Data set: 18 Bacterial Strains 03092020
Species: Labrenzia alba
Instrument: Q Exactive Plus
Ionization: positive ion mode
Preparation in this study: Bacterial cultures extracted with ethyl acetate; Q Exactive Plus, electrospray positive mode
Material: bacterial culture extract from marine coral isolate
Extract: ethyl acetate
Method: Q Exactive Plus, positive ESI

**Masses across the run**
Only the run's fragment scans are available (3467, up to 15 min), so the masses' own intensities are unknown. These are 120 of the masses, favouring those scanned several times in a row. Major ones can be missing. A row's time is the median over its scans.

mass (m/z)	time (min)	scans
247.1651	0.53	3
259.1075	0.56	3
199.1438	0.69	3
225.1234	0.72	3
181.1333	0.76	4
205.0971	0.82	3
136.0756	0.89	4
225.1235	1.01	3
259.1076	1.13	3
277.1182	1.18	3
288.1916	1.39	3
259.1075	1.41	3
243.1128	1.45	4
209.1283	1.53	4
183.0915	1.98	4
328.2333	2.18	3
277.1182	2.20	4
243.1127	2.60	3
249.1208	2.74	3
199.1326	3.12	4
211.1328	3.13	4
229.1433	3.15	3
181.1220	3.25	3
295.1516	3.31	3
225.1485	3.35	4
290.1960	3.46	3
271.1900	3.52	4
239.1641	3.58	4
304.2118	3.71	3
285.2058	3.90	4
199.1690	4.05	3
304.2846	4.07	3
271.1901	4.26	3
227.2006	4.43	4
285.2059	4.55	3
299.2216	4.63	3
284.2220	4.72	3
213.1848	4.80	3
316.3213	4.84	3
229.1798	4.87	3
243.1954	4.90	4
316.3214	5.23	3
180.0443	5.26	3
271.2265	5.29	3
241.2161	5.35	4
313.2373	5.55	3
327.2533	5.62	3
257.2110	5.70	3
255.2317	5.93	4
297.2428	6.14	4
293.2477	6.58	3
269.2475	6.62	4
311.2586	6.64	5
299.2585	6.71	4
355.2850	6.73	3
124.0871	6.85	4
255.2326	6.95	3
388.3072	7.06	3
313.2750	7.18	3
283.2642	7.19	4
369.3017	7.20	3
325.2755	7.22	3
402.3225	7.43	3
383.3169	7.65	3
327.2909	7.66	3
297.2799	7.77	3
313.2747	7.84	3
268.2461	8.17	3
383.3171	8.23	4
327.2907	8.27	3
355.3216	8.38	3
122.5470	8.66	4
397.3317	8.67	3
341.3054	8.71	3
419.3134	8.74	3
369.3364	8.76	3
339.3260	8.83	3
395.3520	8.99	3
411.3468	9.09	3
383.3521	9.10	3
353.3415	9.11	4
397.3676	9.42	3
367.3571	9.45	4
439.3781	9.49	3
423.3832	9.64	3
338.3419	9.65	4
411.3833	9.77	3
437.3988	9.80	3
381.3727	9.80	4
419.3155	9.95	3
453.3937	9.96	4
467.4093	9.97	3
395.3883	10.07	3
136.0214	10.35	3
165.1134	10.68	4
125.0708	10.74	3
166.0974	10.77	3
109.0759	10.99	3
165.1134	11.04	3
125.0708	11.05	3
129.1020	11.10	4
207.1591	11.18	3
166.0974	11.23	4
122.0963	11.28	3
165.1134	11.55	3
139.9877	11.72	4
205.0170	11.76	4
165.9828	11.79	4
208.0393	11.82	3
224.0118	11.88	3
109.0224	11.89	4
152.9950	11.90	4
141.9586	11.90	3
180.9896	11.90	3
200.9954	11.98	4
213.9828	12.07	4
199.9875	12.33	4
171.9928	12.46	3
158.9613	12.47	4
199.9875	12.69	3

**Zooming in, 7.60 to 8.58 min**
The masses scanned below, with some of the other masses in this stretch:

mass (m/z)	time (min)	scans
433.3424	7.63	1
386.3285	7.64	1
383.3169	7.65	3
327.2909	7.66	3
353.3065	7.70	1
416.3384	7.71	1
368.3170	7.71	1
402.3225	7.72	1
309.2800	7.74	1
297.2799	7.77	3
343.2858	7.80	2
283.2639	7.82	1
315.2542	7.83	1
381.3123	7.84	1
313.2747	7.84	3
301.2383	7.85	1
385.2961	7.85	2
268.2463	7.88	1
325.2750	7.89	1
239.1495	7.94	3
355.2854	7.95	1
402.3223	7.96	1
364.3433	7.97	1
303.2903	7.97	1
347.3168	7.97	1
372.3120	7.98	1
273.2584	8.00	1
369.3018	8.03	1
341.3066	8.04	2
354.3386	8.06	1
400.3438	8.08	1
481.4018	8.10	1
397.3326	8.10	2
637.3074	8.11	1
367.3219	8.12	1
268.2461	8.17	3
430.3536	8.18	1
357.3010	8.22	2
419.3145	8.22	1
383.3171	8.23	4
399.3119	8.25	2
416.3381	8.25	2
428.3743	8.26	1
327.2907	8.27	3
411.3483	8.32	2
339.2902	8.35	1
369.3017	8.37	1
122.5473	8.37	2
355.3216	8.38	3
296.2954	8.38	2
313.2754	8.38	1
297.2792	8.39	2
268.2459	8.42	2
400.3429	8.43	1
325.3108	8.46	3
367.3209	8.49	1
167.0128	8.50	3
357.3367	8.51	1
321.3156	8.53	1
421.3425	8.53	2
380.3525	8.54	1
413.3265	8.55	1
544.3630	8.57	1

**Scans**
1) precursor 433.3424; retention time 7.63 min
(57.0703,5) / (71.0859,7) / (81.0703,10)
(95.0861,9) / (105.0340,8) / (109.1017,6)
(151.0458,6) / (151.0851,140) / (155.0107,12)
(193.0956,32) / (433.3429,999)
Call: By mass alone: 95.0861 C7H11+, 81.0703 C6H9+, 71.0859 C5H11+. No formula scored well. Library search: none.

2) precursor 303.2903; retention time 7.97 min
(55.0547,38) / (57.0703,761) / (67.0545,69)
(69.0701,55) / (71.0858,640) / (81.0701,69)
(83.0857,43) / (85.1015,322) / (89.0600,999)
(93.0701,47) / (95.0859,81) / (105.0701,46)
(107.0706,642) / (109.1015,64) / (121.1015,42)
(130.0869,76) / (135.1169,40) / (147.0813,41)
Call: [M+H]+ of C18H38O3; a weak lead is 2-(2-tetradecoxyethoxy)ethanol, CCCCCCCCCCCCCCOCCOCCO or something close to it. Likely class: Organooxygen compounds.
Peaks: 57.0703 C4H9+ | 67.0545 C5H7+ | 69.0701 C5H9+ | 71.0858 C5H11+ | 81.0701 C6H9+ | 83.0857 C6H11+ | 85.1015 C6H13+ | 93.0701 C7H9+ | 95.0859 C7H11+ | 107.0706 C4H11O3+ | 109.1015 C8H13+ | 121.1015 C9H13+ | 135.1169 C10H15+

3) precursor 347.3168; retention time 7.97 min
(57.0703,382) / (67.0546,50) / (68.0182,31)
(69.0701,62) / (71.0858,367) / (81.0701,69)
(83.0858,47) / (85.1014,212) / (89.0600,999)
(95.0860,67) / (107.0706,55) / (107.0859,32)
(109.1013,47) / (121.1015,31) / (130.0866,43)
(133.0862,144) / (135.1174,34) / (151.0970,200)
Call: [M+H]+ of C20H42O4; a weak lead is 2-[2-(2-tetradecoxyethoxy)ethoxy]ethanol, CCCCCCCCCCCCCCOCCOCCOCCO or something close to it. Likely class: Organooxygen compounds.
Peaks: 57.0703 C4H9+ | 67.0546 C5H7+ | 69.0701 C5H9+ | 71.0858 C5H11+ | 81.0701 C6H9+ | 83.0858 C6H11+ | 85.1014 C6H13+ | 95.0860 C7H11+ | 107.0706 C4H11O3+ | 109.1013 C8H13+ | 151.0970 C6H15O4+

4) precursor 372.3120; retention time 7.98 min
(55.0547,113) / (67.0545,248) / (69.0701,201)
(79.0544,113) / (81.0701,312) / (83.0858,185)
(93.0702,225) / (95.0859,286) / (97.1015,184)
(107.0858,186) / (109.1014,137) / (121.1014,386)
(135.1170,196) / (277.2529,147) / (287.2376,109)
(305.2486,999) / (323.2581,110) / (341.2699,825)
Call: Likely formula C21H38O4 ([M+NH4]+, ion C21H42NO4+).
Peaks: 55.0547 C4H7+ | 67.0545 C5H7+ | 69.0701 C5H9+ | 79.0544 C6H7+ | 81.0701 C6H9+ | 83.0858 C6H11+ | 93.0702 C7H9+ | 95.0859 C7H11+ | 97.1015 C7H13+ | 107.0858 C8H11+ | 109.1014 C8H13+ | 121.1014 C9H13+ | 135.1170 C10H15+ | 277.2529 C19H33O+ | 287.2376 C20H31O+ | 305.2486 C20H33O2+ | 323.2581 C20H35O3+ | 341.2699 C20H37O4+ (CH5N lost)

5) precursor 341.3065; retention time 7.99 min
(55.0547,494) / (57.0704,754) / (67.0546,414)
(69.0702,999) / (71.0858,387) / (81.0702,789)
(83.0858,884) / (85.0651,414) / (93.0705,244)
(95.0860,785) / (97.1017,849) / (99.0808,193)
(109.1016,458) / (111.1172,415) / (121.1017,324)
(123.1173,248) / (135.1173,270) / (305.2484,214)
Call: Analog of FA 22:1; mass difference +1.9793, +O -CH2. Formula C21H40O3, [M+H]+.
Peaks: 55.0547 C4H7+ | 57.0704 C4H9+ | 67.0546 C5H7+ | 69.0702 C5H9+ | 71.0858 C5H11+ | 81.0702 C6H9+ | 83.0858 C6H11+ | 85.0651 C5H9O+ | 93.0705 C7H9+ | 95.0860 C7H11+ | 97.1017 C7H13+ | 99.0808 C6H11O+ | 109.1016 C8H13+ | 111.1172 C8H15+ | 121.1017 C9H13+ | 123.1173 C9H15+ | 135.1173 C10H15+

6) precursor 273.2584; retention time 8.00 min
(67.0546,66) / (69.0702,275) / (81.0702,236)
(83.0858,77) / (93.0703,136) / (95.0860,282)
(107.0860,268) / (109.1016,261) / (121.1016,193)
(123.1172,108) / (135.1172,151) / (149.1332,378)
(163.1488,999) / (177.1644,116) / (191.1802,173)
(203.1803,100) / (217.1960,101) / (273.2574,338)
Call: Ion formula C20H33+; adduct and structure open.
Peaks: 67.0546 C5H7+ | 69.0702 C5H9+ | 81.0702 C6H9+ | 83.0858 C6H11+ | 93.0703 C7H9+ | 95.0860 C7H11+ | 107.0860 C8H11+ | 109.1016 C8H13+ | 121.1016 C9H13+ | 123.1172 C9H15+ | 135.1172 C10H15+ | 149.1332 C11H17+ | 163.1488 C12H19+ | 177.1644 C13H21+ (C7H12 lost) | 191.1802 C14H23+ (C6H10 lost) | 203.1803 C15H23+ (C5H10 lost) | 217.1960 C16H25+ (C4H8 lost) | 273.2574 C20H33+ (precursor)

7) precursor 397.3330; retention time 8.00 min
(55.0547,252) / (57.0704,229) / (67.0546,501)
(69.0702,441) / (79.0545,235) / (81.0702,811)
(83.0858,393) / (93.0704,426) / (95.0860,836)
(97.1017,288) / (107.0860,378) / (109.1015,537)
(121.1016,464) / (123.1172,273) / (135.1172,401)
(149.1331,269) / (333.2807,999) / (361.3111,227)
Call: Level 3: related to FA 22:1, with +C2H2O2 (+58.0055 Da). Formula C24H44O4, [M+H]+. The formula is firmer than the structure.
Peaks: 55.0547 C4H7+ | 57.0704 C4H9+ | 67.0546 C5H7+ | 69.0702 C5H9+ | 79.0545 C6H7+ | 81.0702 C6H9+ | 83.0858 C6H11+ | 93.0704 C7H9+ | 95.0860 C7H11+ | 97.1017 C7H13+ | 107.0860 C8H11+ | 109.1015 C8H13+ | 121.1016 C9H13+ | 123.1172 C9H15+ | 135.1172 C10H15+ | 149.1331 C11H17+ | 361.3111 C24H41O2+ (2 H2O lost)

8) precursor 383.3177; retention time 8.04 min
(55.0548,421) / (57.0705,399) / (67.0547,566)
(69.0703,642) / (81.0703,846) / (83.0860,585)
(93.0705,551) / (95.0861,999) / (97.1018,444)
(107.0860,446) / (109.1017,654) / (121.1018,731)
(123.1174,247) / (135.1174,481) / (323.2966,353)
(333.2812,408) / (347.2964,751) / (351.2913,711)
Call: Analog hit: FA 18:1;O methyl ester | [M+H-H2O]+ | delta +88.0524 | +C4H8O2. That gives C23H43O4+. The formula is firmer than the structure.
Peaks: 55.0548 C4H7+ | 57.0705 C4H9+ | 67.0547 C5H7+ | 69.0703 C5H9+ | 81.0703 C6H9+ | 83.0860 C6H11+ | 93.0705 C7H9+ | 95.0861 C7H11+ | 97.1018 C7H13+ | 107.0860 C8H11+ | 109.1017 C8H13+ | 121.1018 C9H13+ | 123.1174 C9H15+ | 135.1174 C10H15+ | 351.2913 C22H39O3+ (CH4O lost)

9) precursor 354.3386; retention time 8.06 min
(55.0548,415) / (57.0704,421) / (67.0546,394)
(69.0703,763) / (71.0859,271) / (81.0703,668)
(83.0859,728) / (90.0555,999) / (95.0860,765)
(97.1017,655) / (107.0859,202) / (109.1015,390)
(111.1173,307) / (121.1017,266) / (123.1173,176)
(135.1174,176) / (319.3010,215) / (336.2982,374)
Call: Ion formula C22H44NO2+; adduct and structure open.
Peaks: 55.0548 C4H7+ | 57.0704 C4H9+ | 67.0546 C5H7+ | 69.0703 C5H9+ | 71.0859 C5H11+ | 81.0703 C6H9+ | 83.0859 C6H11+ | 90.0555 C3H8NO2+ | 95.0860 C7H11+ | 97.1017 C7H13+ | 107.0859 C8H11+ | 109.1015 C8H13+ | 111.1173 C8H15+ | 121.1017 C9H13+ | 123.1173 C9H15+ | 135.1174 C10H15+ | 319.3010 C22H39O+ (H2O + NH3 lost)

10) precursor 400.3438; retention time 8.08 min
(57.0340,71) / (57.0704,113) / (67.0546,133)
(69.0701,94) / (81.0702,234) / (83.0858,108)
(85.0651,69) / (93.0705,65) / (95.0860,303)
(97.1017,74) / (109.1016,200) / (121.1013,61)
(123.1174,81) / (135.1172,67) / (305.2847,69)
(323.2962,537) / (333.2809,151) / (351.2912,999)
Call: Likely formula C23H42O4 ([M+NH4]+, ion C23H46NO4+).
Peaks: 57.0340 C3H5O+ | 57.0704 C4H9+ | 67.0546 C5H7+ | 69.0701 C5H9+ | 81.0702 C6H9+ | 83.0858 C6H11+ | 85.0651 C5H9O+ | 93.0705 C7H9+ | 95.0860 C7H11+ | 97.1017 C7H13+ | 109.1016 C8H13+ | 121.1013 C9H13+ | 123.1174 C9H15+ | 135.1172 C10H15+ | 305.2847 C21H37O+ | 323.2962 C21H39O2+ (C2H7NO2 lost) | 351.2912 C22H39O3+

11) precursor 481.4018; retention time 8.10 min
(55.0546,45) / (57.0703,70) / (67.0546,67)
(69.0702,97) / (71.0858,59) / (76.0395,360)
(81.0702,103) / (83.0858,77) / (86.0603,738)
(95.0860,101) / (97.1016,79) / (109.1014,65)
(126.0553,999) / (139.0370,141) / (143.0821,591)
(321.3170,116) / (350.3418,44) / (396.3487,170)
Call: By mass alone: 126.0553 C6H8NO2+, 109.1014 C8H13+, 97.1016 C7H13+, 95.0860 C7H11+, 86.0603 C4H8NO+, 83.0858 C6H11+, 81.0702 C6H9+, 76.0395 C2H6NO2+, 71.0858 C5H11+, 69.0702 C5H9+, 67.0546 C5H7+, 57.0703 C4H9+. Candidate ion formulas, none certain: C28H53N2O4+, score 0.26. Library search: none.

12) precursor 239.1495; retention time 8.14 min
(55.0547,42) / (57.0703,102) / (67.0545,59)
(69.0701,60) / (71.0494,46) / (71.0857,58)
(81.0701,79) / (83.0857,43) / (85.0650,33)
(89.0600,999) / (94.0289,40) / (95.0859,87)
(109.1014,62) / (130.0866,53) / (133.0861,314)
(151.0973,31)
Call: Ion formula C10H23O6+; adduct and structure open.
Peaks: 55.0547 C4H7+ | 57.0703 C4H9+ | 67.0545 C5H7+ | 69.0701 C5H9+ | 71.0494 C4H7O+ | 71.0857 C5H11+ | 81.0701 C6H9+ | 83.0857 C6H11+ | 89.0600 C4H9O2+ | 95.0859 C7H11+ | 109.1014 C8H13+ | 133.0861 C6H13O3+

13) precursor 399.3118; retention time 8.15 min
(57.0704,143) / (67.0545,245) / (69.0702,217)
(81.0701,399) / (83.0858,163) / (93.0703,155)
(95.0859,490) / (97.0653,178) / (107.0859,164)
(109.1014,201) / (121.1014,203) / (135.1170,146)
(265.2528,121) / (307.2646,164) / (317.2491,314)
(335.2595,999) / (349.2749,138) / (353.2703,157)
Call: Likely formula C23H42O5 ([M+H]+, ion C23H43O5+).
Chance of each structure for C23H42O5 [M+H]+: CCCCCCCCCCCCCCCC1(OC)C=CC(CC(=O)OC)OO1, p=43% | none of these, p=57%
Peaks: 57.0704 C4H9+ | 67.0545 C5H7+ | 69.0702 C5H9+ | 81.0701 C6H9+ | 83.0858 C6H11+ | 93.0703 C7H9+ | 95.0859 C7H11+ | 97.0653 C6H9O+ | 107.0859 C8H11+ | 109.1014 C8H13+ | 121.1014 C9H13+ | 135.1170 C10H15+ | 265.2528 C18H33O+ | 307.2646 C20H35O2+ (C3H8O3 lost) | 317.2491 C21H33O2+ | 335.2595 C21H35O3+ | 349.2749 C22H37O3+ | 353.2703 C21H37O4+ (C2H6O lost)

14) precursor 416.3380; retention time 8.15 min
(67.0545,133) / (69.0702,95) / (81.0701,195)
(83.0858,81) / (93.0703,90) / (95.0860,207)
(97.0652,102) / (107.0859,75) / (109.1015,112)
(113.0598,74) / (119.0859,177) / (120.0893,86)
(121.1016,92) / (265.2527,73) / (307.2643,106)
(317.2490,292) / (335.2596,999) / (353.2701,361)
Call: Comes out with scan 13, and the two masses fit one molecule, C23H42O5, as [M+H]+ there and [M+NH4]+ here. The ion is then C23H46NO5+.
Peaks: 67.0545 C5H7+ | 69.0702 C5H9+ | 81.0701 C6H9+ | 83.0858 C6H11+ | 93.0703 C7H9+ | 95.0860 C7H11+ | 97.0652 C6H9O+ | 107.0859 C8H11+ | 109.1015 C8H13+ | 113.0598 C6H9O2+ | 119.0859 C9H11+ | 121.1016 C9H13+ | 265.2527 C18H33O+ | 307.2643 C20H35O2+ | 317.2490 C21H33O2+ | 335.2596 C21H35O3+ | 353.2701 C21H37O4+

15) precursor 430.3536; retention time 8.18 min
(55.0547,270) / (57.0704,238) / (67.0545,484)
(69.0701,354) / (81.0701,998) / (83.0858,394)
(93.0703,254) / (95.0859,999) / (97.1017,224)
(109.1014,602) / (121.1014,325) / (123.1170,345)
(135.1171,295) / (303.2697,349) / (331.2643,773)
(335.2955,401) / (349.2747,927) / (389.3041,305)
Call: Ion formula C24H48NO5+; adduct and structure open.
Peaks: 55.0547 C4H7+ | 57.0704 C4H9+ | 67.0545 C5H7+ | 69.0701 C5H9+ | 81.0701 C6H9+ | 83.0858 C6H11+ | 93.0703 C7H9+ | 95.0859 C7H11+ | 97.1017 C7H13+ | 109.1014 C8H13+ | 121.1014 C9H13+ | 123.1170 C9H15+ | 135.1171 C10H15+ | 303.2697 C21H35O+ | 331.2643 C22H35O2+ | 335.2955 C22H39O2+ | 349.2747 C22H37O3+

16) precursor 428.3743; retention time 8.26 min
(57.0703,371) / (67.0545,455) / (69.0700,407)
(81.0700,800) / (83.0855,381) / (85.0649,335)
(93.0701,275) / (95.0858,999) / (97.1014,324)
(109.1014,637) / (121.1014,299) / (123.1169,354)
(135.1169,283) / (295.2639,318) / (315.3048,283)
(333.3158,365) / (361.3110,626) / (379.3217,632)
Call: Ion formula C25H50NO4+; adduct and structure open.
Peaks: 57.0703 C4H9+ | 67.0545 C5H7+ | 69.0700 C5H9+ | 81.0700 C6H9+ | 83.0855 C6H11+ | 85.0649 C5H9O+ | 93.0701 C7H9+ | 95.0858 C7H11+ | 97.1014 C7H13+ | 109.1014 C8H13+ | 121.1014 C9H13+ | 123.1169 C9H15+ | 135.1169 C10H15+ | 295.2639 C19H35O2+ | 315.3048 C23H39+ | 333.3158 C23H41O+ | 361.3110 C24H41O2+ | 379.3217 C24H43O3+

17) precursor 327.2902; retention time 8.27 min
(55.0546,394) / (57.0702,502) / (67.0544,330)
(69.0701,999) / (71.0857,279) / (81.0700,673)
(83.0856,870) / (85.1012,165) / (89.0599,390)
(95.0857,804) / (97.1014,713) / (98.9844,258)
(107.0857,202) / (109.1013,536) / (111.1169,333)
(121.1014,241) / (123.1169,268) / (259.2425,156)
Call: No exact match. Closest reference: Methyl 12-hydroxyoctadecanoate, CCCCCCC(O)CCCCCCCCCCC(=O)OC ([M+H]+ 315.2894), shifted by +12.0000 (+C). So [M+H]+ of C20H38O3. The formula is firmer than the structure.
Peaks: 55.0546 C4H7+ | 57.0702 C4H9+ | 67.0544 C5H7+ | 69.0701 C5H9+ | 71.0857 C5H11+ | 81.0700 C6H9+ | 83.0856 C6H11+ | 85.1012 C6H13+ | 95.0857 C7H11+ | 97.1014 C7H13+ | 107.0857 C8H11+ | 109.1013 C8H13+ | 111.1169 C8H15+ | 121.1014 C9H13+ | 123.1169 C9H15+ | 259.2425 C19H31+

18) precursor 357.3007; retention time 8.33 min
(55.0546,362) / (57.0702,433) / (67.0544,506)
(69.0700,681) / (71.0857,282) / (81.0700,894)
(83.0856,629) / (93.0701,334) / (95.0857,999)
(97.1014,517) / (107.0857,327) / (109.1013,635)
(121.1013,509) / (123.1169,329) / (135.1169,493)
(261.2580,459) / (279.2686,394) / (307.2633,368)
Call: [M+H]+ of MG 18:1, C21H40O4.
Peaks: 55.0546 C4H7+ | 57.0702 C4H9+ | 67.0544 C5H7+ | 69.0700 C5H9+ | 71.0857 C5H11+ | 81.0700 C6H9+ | 83.0856 C6H11+ | 93.0701 C7H9+ | 95.0857 C7H11+ | 97.1014 C7H13+ | 107.0857 C8H11+ | 109.1013 C8H13+ | 121.1013 C9H13+ | 123.1169 C9H15+ | 135.1169 C10H15+ | 261.2580 C19H33+ | 279.2686 C19H35O+ (C2H6O3 lost) | 307.2633 C20H35O2+

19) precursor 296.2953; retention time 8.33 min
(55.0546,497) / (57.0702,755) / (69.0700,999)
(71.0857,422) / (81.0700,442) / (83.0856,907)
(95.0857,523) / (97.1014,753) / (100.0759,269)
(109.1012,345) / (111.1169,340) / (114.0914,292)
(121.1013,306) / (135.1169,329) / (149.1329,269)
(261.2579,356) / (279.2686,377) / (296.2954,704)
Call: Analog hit: FA 22:1 amide | [M+H]+ | delta -42.0470 | -C3H6. So [M+H]+ of C19H37NO. Most simply C3H6 fewer (shorter chain), position undetermined.
Peaks: 55.0546 C4H7+ | 57.0702 C4H9+ | 69.0700 C5H9+ | 71.0857 C5H11+ | 81.0700 C6H9+ | 83.0856 C6H11+ | 95.0857 C7H11+ | 97.1014 C7H13+ | 100.0759 C5H10NO+ | 109.1012 C8H13+ | 111.1169 C8H15+ | 114.0914 C6H12NO+ | 121.1013 C9H13+ | 135.1169 C10H15+ | 149.1329 C11H17+ | 261.2579 C19H33+ (H2O + NH3 lost) | 279.2686 C19H35O+ (NH3 lost) | 296.2954 C19H38NO+ (precursor)

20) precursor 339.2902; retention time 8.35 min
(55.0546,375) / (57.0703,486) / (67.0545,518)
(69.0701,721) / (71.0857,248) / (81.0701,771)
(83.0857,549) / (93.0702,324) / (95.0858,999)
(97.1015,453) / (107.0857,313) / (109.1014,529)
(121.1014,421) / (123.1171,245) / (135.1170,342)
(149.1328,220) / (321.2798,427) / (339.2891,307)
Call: Likely formula C21H40O4 ([M+H-H2O]+, ion C21H39O3+). Likely class: Glycerolipids.
Peaks: 55.0546 C4H7+ | 57.0703 C4H9+ | 67.0545 C5H7+ | 69.0701 C5H9+ | 71.0857 C5H11+ | 81.0701 C6H9+ | 83.0857 C6H11+ | 93.0702 C7H9+ | 95.0858 C7H11+ | 97.1015 C7H13+ | 107.0857 C8H11+ | 109.1014 C8H13+ | 121.1014 C9H13+ | 123.1171 C9H15+ | 135.1170 C10H15+ | 149.1328 C11H17+ | 321.2798 C21H37O2+ (H2O lost) | 339.2891 C21H39O3+ (precursor)

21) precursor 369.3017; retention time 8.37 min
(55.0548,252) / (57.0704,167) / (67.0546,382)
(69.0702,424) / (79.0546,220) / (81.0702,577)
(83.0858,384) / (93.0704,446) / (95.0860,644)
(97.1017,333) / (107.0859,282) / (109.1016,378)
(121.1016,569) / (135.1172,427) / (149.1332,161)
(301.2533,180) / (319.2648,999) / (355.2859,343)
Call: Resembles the [M+H]+ spectrum of FA 20:3;O2 (m/z 339.2530); the precursor differs by +C2H6. That gives C22H40O4 ([M+H]+). The scaffold is a hypothesis.
Peaks: 55.0548 C4H7+ | 57.0704 C4H9+ | 67.0546 C5H7+ | 69.0702 C5H9+ | 79.0546 C6H7+ | 81.0702 C6H9+ | 83.0858 C6H11+ | 93.0704 C7H9+ | 95.0860 C7H11+ | 97.1017 C7H13+ | 107.0859 C8H11+ | 109.1016 C8H13+ | 121.1016 C9H13+ | 135.1172 C10H15+ | 149.1332 C11H17+

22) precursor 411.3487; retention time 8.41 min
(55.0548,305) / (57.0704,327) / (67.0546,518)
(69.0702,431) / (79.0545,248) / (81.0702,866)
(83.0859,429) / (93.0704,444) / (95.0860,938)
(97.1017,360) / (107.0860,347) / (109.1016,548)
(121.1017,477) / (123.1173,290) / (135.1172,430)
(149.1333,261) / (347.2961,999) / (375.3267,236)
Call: Likely formula C25H46O4 ([M+H]+, ion C25H47O4+). Likely class: Fatty Acyls.
Chance of each structure for C25H46O4 [M+H]+: COC(=O)CCCCCCCCCC=CCCCCCCCCCCC(=O)OC (in silico), p=14% | none of these, p=86%
Peaks: 55.0548 C4H7+ | 57.0704 C4H9+ | 67.0546 C5H7+ | 69.0702 C5H9+ | 79.0545 C6H7+ | 81.0702 C6H9+ | 83.0859 C6H11+ | 93.0704 C7H9+ | 95.0860 C7H11+ | 97.1017 C7H13+ | 107.0860 C8H11+ | 109.1016 C8H13+ | 121.1017 C9H13+ | 123.1173 C9H15+ | 135.1172 C10H15+ | 149.1333 C11H17+ | 347.2961 C23H39O2+ | 375.3267 C25H43O2+ (2 H2O lost)

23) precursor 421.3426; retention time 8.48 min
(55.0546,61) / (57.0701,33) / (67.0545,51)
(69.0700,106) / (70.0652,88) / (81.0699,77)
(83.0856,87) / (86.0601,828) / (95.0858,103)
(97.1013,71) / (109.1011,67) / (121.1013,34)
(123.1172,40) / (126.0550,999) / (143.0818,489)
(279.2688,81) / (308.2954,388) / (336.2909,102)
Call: Ion formula probably C25H45N2O3+.
Peaks: 55.0546 C4H7+ | 67.0545 C5H7+ | 69.0700 C5H9+ | 70.0652 C4H8N+ | 81.0699 C6H9+ | 83.0856 C6H11+ | 86.0601 C4H8NO+ | 95.0858 C7H11+ | 97.1013 C7H13+ | 109.1011 C8H13+ | 126.0550 C6H8NO2+ | 143.0818 C6H11N2O2+ | 279.2688 C19H35O+ | 308.2954 C20H38NO+ | 336.2909 C21H38NO2+ (C4H7NO lost)

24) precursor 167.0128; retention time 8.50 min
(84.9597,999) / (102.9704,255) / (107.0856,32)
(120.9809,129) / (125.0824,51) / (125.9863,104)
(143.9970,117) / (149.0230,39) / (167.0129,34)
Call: Likely inorganic or metal-containing ion.

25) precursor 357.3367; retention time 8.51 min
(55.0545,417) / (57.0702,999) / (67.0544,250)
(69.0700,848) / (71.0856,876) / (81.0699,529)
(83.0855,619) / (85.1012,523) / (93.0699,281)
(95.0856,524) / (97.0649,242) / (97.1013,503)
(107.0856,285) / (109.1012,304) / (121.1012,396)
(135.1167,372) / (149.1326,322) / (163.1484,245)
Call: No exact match. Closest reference: FA 22:1 ([M+H]+ 339.3258), shifted by +18.0106 (+H2O). Ion formula C22H45O3+. Most simply water added: a hydrated form, or a less dehydrated ion of the same compound, position undetermined. The formula is firmer than the structure.
Peaks: 55.0545 C4H7+ | 57.0702 C4H9+ | 67.0544 C5H7+ | 69.0700 C5H9+ | 71.0856 C5H11+ | 81.0699 C6H9+ | 83.0855 C6H11+ | 85.1012 C6H13+ | 93.0699 C7H9+ | 95.0856 C7H11+ | 97.0649 C6H9O+ | 97.1013 C7H13+ | 107.0856 C8H11+ | 109.1012 C8H13+ | 121.1012 C9H13+ | 135.1167 C10H15+ | 149.1326 C11H17+ | 163.1484 C12H19+

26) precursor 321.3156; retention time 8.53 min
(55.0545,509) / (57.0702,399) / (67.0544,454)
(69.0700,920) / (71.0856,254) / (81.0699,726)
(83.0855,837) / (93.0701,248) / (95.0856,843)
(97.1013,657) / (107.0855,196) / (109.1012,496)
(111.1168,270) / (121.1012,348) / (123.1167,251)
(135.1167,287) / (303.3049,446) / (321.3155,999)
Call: Ion formula C22H41O+; adduct and structure open. Likely class: Fatty Acyls.
Peaks: 55.0545 C4H7+ | 57.0702 C4H9+ | 67.0544 C5H7+ | 69.0700 C5H9+ | 71.0856 C5H11+ | 81.0699 C6H9+ | 83.0855 C6H11+ | 93.0701 C7H9+ | 95.0856 C7H11+ | 97.1013 C7H13+ | 107.0855 C8H11+ | 109.1012 C8H13+ | 111.1168 C8H15+ | 121.1012 C9H13+ | 123.1167 C9H15+ | 135.1167 C10H15+ | 303.3049 C22H39+ (H2O lost) | 321.3155 C22H41O+ (precursor)

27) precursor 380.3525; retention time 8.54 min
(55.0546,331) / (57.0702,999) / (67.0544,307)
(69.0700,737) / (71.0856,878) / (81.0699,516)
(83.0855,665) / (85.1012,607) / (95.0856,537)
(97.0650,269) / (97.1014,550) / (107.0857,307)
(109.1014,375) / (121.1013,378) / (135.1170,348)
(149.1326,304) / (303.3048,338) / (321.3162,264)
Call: Ion formula C24H46NO2+; adduct and structure open. This ion alone may not settle the call.
Peaks: 55.0546 C4H7+ | 57.0702 C4H9+ | 67.0544 C5H7+ | 69.0700 C5H9+ | 71.0856 C5H11+ | 81.0699 C6H9+ | 83.0855 C6H11+ | 85.1012 C6H13+ | 95.0856 C7H11+ | 97.0650 C6H9O+ | 97.1014 C7H13+ | 107.0857 C8H11+ | 109.1014 C8H13+ | 121.1013 C9H13+ | 135.1170 C10H15+ | 149.1326 C11H17+ | 303.3048 C22H39+ (C2H7NO2 lost) | 321.3162 C22H41O+ (C2H5NO lost)

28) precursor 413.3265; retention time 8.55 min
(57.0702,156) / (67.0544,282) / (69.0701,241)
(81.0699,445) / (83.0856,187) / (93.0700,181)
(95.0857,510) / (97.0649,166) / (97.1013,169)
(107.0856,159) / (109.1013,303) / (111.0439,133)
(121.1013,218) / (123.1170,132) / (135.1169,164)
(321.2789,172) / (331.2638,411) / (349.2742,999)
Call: Likely formula C24H44O5 ([M+H]+, ion C24H45O5+).
Chance of each structure for C24H44O5 [M+H]+: CCCCCCCCCCCCCCCCC1(OC)C=CC(CC(=O)OC)OO1, p=28% | none of these, p=72%
Peaks: 57.0702 C4H9+ | 67.0544 C5H7+ | 69.0701 C5H9+ | 81.0699 C6H9+ | 83.0856 C6H11+ | 93.0700 C7H9+ | 95.0857 C7H11+ | 97.0649 C6H9O+ | 97.1013 C7H13+ | 107.0856 C8H11+ | 109.1013 C8H13+ | 111.0439 C6H7O2+ | 121.1013 C9H13+ | 123.1170 C9H15+ | 135.1169 C10H15+ | 321.2789 C21H37O2+ (C3H8O3 lost) | 331.2638 C22H35O2+ | 349.2742 C22H37O3+

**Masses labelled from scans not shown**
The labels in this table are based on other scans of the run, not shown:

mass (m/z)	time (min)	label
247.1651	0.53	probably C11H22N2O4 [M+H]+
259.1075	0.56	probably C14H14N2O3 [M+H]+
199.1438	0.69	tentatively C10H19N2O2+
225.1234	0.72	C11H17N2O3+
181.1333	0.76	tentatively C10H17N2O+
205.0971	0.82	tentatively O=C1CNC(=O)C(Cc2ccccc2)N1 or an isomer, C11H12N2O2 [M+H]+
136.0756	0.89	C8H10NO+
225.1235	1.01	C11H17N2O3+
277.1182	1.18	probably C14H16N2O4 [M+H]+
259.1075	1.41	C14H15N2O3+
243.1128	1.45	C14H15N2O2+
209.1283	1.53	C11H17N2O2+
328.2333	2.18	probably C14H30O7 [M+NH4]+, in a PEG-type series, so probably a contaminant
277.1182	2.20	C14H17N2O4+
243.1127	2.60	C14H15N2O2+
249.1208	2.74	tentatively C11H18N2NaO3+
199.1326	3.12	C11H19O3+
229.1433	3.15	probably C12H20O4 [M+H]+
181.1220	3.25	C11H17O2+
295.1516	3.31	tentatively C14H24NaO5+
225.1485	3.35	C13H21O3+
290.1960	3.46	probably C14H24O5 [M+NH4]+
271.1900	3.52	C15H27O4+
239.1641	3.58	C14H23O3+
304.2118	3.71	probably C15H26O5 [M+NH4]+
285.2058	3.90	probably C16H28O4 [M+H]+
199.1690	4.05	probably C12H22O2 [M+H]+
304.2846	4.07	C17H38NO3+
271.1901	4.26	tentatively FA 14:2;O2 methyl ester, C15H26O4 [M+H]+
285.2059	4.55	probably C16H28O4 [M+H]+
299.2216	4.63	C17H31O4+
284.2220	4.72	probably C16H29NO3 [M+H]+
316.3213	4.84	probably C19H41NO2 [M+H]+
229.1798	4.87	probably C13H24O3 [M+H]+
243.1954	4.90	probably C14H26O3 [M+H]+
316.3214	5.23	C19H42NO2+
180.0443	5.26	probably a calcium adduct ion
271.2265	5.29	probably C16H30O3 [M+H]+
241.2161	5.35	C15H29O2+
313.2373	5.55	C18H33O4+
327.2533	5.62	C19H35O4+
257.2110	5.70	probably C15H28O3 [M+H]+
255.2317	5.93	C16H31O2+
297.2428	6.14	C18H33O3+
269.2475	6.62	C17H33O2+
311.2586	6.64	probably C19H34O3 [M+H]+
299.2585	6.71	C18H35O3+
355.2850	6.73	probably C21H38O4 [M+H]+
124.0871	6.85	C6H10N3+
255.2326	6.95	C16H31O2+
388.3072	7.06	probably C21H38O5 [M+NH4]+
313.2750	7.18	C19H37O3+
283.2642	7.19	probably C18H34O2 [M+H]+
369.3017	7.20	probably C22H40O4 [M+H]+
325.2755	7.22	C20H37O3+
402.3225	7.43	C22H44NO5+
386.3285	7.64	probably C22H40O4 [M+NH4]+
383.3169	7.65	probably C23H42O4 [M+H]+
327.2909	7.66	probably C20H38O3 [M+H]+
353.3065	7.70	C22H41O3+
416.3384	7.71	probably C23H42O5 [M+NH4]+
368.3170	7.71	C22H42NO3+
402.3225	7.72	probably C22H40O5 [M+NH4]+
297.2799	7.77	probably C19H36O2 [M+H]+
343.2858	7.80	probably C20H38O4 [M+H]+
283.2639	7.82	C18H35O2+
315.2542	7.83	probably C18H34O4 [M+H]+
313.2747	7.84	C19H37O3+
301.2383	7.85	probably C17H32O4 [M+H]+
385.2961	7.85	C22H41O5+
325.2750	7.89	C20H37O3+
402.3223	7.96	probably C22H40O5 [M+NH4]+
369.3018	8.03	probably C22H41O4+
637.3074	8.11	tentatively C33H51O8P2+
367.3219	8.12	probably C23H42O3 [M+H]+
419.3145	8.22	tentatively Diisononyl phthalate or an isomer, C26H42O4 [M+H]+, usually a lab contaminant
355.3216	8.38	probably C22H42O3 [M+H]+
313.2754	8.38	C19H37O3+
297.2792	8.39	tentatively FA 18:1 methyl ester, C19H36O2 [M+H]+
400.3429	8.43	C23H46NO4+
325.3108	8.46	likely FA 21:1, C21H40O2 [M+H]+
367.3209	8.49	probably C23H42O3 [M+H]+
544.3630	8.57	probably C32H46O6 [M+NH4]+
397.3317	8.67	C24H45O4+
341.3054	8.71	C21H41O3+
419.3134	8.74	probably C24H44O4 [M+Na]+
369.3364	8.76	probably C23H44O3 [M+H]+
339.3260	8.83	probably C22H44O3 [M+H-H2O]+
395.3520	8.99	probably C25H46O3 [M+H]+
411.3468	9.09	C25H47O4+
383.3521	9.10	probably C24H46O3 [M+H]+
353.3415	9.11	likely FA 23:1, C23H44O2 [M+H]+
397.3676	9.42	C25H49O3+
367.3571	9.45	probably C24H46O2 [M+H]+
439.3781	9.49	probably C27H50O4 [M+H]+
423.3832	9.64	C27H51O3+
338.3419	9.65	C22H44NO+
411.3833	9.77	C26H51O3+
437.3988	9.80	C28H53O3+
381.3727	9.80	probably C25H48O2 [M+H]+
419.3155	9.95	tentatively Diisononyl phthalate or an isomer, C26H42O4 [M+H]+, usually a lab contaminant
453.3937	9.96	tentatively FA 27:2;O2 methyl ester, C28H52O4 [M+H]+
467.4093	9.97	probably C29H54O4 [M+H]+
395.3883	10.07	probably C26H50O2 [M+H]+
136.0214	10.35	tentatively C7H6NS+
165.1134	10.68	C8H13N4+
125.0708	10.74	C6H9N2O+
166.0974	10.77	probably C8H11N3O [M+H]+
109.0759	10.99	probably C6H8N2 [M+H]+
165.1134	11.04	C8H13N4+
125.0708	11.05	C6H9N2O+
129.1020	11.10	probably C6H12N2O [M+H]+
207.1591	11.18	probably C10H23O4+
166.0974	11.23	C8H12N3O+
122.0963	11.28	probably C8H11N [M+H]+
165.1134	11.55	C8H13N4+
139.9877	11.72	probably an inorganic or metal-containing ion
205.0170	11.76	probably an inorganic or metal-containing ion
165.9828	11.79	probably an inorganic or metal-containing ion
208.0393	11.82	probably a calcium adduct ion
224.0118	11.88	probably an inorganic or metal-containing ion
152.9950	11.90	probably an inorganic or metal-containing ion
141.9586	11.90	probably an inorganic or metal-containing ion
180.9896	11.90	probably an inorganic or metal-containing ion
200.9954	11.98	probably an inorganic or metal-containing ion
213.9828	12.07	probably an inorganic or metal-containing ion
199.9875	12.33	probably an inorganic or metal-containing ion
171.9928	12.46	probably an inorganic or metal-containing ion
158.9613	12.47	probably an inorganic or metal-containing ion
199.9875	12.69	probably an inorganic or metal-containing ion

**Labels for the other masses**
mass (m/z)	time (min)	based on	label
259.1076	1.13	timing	probably [M+H-H2O]+ of the molecule that gives 277.1182 (C14H16N2O4)
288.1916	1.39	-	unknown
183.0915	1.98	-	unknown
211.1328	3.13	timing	probably [M+H-H2O]+ of the molecule that gives 229.1433 (C12H20O4)
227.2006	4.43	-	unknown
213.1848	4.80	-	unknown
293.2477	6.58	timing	probably [M+H-H2O]+ of the molecule that gives 311.2586 (C19H34O3)
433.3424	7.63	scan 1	unknown
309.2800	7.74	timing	probably [M+H-H2O]+ of the molecule that gives 327.2909 (C20H38O3)
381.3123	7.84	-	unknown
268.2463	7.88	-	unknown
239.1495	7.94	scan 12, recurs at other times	C10H23O6+ (perhaps background, or a peak's tail)
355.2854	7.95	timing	probably [M+H]+ of the molecule that gives 372.3120 (C21H38O4)
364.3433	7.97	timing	probably [M+NH4]+ of the molecule that gives 347.3168 (tentatively 2-[2-(2-tetradecoxyethoxy)ethoxy]ethanol or an isomer), usually a lab contaminant
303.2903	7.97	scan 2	tentatively 2-(2-tetradecoxyethoxy)ethanol or an isomer, C18H38O3 [M+H]+, usually a lab contaminant
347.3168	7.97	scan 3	tentatively 2-[2-(2-tetradecoxyethoxy)ethoxy]ethanol or an isomer, C20H42O4 [M+H]+, usually a lab contaminant
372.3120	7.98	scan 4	probably C21H38O4 [M+NH4]+
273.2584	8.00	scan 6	C20H33+
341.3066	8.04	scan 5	probably C21H40O3 [M+H]+
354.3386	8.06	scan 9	C22H44NO2+
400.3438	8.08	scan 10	probably C23H42O4 [M+NH4]+
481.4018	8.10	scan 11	unknown
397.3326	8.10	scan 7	probably C24H44O4 [M+H]+
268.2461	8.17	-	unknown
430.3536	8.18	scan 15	C24H48NO5+
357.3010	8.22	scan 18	MG 18:1, C21H40O4 [M+H]+
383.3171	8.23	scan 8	C23H43O4+
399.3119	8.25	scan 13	probably C23H42O5 [M+H]+
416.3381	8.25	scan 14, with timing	probably [M+NH4]+ of the molecule that gives 399.3119 (C23H42O5)
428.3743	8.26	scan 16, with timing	probably [M+NH4]+ of the molecule that gives 411.3483 (C25H46O4)
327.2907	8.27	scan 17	probably C20H38O3 [M+H]+
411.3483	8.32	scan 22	probably C25H46O4 [M+H]+
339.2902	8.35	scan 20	probably C21H40O4 [M+H-H2O]+
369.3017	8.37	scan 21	probably C22H40O4 [M+H]+
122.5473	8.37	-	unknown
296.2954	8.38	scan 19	probably C19H37NO [M+H]+
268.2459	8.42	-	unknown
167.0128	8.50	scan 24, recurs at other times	probably an inorganic or metal-containing ion (perhaps background, or a peak's tail)
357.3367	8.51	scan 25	C22H45O3+
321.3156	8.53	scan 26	C22H41O+
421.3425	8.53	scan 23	tentatively C25H45N2O3+
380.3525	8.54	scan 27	probably C24H46NO2+
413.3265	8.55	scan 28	probably C24H44O5 [M+H]+
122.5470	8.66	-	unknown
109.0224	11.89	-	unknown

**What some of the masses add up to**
- At 1.18 min, 2 masses probably come from one molecule, C14H16N2O4: 277.1182 [M+H]+ and 259.1076 [M+H-H2O]+.
- At 3.15 min, 2 masses probably come from one molecule, C12H20O4: 229.1433 [M+H]+ and 211.1328 [M+H-H2O]+.
- At 6.64 min, 2 masses probably come from one molecule, C19H34O3: 311.2586 [M+H]+ and 293.2477 [M+H-H2O]+.
- At 7.66 min, 2 masses probably come from one molecule, C20H38O3: 327.2909 [M+H]+ and 309.2800 [M+H-H2O]+.
- At 7.97 min, 2 masses probably come from one molecule, tentatively 2-[2-(2-tetradecoxyethoxy)ethoxy]ethanol or an isomer (C20H42O4), usually a lab contaminant: 347.3168 [M+H]+ and 364.3433 [M+NH4]+.
- At 7.98 min, 2 masses probably come from one molecule, C21H38O4: 372.3120 [M+NH4]+ and 355.2854 [M+H]+.
- At 8.25 min, 2 masses probably come from one molecule, C23H42O5: 399.3119 [M+H]+ and 416.3381 [M+NH4]+.
- At 8.32 min, 2 masses probably come from one molecule, C25H46O4: 411.3483 [M+H]+ and 428.3743 [M+NH4]+.